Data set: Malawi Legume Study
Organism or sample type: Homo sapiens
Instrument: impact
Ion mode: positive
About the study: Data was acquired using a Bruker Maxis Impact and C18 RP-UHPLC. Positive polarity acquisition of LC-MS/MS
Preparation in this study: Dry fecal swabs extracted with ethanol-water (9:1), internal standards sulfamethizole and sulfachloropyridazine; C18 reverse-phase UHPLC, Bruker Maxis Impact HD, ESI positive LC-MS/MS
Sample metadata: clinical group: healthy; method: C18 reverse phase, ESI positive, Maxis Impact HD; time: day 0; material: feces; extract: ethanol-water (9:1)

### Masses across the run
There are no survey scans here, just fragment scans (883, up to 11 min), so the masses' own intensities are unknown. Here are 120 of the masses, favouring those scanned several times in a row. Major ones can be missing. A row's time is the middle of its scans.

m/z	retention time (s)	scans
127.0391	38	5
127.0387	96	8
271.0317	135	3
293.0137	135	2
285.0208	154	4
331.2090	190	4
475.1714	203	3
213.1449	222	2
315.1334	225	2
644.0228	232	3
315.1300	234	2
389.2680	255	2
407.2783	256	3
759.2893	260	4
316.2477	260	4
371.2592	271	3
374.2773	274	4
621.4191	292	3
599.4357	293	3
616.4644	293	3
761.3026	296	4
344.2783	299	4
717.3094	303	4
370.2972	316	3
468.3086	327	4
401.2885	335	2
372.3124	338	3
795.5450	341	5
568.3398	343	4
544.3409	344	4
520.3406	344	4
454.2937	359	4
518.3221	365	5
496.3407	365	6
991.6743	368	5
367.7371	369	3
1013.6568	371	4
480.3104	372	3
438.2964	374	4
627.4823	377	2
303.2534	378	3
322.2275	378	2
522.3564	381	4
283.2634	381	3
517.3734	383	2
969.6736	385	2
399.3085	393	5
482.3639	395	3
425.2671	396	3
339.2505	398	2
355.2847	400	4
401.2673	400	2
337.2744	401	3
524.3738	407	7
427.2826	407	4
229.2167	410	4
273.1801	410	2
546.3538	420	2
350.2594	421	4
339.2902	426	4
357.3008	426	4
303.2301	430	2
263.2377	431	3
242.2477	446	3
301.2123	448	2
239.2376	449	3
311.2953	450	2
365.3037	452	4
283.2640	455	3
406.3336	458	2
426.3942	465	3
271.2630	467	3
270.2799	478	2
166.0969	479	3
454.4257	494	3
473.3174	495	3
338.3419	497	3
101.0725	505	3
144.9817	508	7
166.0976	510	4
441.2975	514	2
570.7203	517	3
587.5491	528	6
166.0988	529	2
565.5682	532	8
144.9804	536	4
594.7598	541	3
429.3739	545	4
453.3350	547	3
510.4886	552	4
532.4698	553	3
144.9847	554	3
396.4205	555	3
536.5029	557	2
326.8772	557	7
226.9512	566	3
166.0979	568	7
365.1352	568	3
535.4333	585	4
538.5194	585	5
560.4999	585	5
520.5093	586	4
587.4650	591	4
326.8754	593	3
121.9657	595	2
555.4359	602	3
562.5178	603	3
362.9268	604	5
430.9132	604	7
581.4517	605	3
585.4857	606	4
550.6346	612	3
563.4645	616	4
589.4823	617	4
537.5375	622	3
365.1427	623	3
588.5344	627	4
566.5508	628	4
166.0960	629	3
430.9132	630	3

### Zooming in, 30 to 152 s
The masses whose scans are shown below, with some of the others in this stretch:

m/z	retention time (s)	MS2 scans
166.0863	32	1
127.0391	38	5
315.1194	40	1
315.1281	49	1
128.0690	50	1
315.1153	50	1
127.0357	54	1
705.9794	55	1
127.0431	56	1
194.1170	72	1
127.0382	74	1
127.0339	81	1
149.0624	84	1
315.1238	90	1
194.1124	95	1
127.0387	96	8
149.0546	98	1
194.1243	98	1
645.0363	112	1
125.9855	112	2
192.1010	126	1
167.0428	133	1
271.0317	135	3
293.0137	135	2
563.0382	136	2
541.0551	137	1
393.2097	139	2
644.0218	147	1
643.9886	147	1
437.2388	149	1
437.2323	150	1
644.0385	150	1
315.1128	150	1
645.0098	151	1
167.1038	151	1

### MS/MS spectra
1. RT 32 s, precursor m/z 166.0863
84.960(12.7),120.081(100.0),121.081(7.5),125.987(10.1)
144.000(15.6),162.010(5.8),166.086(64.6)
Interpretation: Phenylalanine, NC(Cc1ccccc1)C(=O)O; C9H11NO2, [M+H]+. No standard was run. Class: Carboxylic acids and derivatives. This scan alone may not settle the call.
Structure candidates for C9H11NO2 [M+H]+, most likely first:
Phenylalanine, NC(Cc1ccccc1)C(=O)O: 0.92
something else: 0.08
Peak formulas, by exact mass:
166.086 C9H12NO2+ (precursor)
120.081 C8H10N+ phenylalanine immonium

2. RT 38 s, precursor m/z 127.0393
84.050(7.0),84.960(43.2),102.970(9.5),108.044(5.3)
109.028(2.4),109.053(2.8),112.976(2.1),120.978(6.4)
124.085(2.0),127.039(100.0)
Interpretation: Reads as inorganic or metal-containing ion.

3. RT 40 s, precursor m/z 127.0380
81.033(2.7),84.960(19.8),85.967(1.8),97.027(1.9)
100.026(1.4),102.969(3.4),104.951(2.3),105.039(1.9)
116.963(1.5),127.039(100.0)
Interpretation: Reads as inorganic or metal-containing ion. This scan alone may not settle the call.

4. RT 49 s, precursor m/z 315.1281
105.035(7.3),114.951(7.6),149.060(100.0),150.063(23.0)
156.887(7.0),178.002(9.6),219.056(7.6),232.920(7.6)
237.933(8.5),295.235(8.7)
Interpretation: Not annotated.

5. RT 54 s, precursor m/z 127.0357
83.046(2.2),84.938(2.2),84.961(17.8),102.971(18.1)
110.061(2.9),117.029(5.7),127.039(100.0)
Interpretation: Reads as inorganic or metal-containing ion. This scan alone may not settle the call.

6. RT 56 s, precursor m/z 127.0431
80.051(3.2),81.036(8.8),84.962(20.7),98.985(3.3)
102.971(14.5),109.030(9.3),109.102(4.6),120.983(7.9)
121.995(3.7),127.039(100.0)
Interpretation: Reads as inorganic or metal-containing ion. This scan alone may not settle the call.

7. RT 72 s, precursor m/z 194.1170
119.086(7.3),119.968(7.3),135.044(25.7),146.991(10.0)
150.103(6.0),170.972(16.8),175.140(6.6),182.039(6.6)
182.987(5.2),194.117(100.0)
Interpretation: Ion formula probably C11H16NO2+.

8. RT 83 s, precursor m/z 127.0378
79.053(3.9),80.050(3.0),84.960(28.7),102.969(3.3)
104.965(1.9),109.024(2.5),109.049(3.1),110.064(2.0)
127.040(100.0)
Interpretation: Reads as inorganic or metal-containing ion.

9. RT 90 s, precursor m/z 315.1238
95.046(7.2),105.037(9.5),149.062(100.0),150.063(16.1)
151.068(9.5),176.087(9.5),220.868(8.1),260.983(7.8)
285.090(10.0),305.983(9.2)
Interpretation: Ion formula probably C18H19O5+. This scan alone may not settle the call. Much of the strong signal is not assigned to this ion.

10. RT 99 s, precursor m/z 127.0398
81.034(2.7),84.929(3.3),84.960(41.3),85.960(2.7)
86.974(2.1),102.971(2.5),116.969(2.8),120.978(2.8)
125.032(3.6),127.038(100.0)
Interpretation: Ion formula probably C6H7O3+.

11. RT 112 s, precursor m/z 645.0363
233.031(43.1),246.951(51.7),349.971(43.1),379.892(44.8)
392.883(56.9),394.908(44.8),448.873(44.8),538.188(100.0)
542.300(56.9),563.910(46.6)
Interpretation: Reads as inorganic or metal-containing ion.

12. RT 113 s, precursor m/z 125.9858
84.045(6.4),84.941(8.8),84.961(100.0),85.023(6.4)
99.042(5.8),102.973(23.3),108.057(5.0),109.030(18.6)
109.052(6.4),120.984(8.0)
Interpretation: Reads as calcium adduct ion (CaC3H4NO2+).

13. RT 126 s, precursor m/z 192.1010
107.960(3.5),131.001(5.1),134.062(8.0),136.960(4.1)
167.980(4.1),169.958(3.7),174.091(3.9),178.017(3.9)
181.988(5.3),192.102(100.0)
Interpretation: The ion is C11H14NO2+. This scan alone may not settle the call.

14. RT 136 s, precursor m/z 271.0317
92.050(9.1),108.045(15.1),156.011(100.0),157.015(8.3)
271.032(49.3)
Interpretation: C9H10N4O2S2, seen as [M+H]+. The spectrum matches sulfamethizole, Cc1nnc(NS(=O)(=O)c2ccc(N)cc2)s1 (MSI level 2). Belongs to Benzene and substituted derivatives.
Peak formulas, by exact mass:
271.032 C9H11N4O2S2+ (precursor)
156.011 C6H6NO2S+ from *S(=O)(=O)c1ccc(N)cc1
108.045 C6H6NO+
92.050 C6H6N+ from *c1ccc(N)cc1

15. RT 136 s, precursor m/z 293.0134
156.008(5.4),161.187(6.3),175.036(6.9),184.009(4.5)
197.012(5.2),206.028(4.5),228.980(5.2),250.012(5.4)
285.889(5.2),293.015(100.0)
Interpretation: Comes out with scan 14, and the two masses fit one molecule, C9H10N4O2S2, as [M+H]+ there and [M+Na]+ here. That would make the ion C9H10N4NaO2S2+.

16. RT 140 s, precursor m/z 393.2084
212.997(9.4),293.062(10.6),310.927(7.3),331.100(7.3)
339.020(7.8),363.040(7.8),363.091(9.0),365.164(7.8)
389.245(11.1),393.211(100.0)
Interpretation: Ion formula probably C16H34NaO9+. Another ion of the same compound would help confirm this.

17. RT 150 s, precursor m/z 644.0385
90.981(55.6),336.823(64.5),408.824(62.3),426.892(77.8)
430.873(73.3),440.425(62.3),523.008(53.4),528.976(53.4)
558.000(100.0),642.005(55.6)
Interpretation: Reads as inorganic or metal-containing ion.

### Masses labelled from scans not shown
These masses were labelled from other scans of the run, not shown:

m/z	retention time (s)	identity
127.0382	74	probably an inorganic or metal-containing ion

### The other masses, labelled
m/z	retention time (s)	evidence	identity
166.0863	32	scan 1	likely Phenylalanine, C9H11NO2 [M+H]+
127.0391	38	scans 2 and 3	probably an inorganic or metal-containing ion
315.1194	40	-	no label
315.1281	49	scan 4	no label
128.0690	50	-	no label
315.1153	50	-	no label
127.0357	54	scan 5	probably an inorganic or metal-containing ion
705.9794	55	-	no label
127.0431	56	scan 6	probably an inorganic or metal-containing ion
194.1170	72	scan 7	tentatively C11H16NO2+
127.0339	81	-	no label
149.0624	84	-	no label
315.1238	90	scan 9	tentatively C18H19O5+ (the spectrum may be mixed)
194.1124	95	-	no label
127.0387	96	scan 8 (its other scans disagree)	probably an inorganic or metal-containing ion
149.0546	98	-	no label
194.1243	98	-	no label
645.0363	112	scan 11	probably an inorganic or metal-containing ion
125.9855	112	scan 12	probably a calcium adduct ion
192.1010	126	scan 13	probably C11H14NO2+
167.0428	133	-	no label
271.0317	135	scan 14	putatively sulfamethizole, C9H10N4O2S2 [M+H]+, often an added standard
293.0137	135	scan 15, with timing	probably [M+Na]+ of the molecule that gives 271.0317 (putatively sulfamethizole), often an added standard
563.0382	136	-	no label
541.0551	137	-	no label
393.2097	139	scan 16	tentatively C16H34NaO9+
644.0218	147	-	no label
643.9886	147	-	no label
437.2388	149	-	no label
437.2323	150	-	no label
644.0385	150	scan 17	probably an inorganic or metal-containing ion
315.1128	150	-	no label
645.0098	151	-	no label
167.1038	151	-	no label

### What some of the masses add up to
- At 135 s, 2 masses probably come from one molecule, putatively sulfamethizole (C9H10N4O2S2), often an added standard: 271.0317 [M+H]+ and 293.0137 [M+Na]+.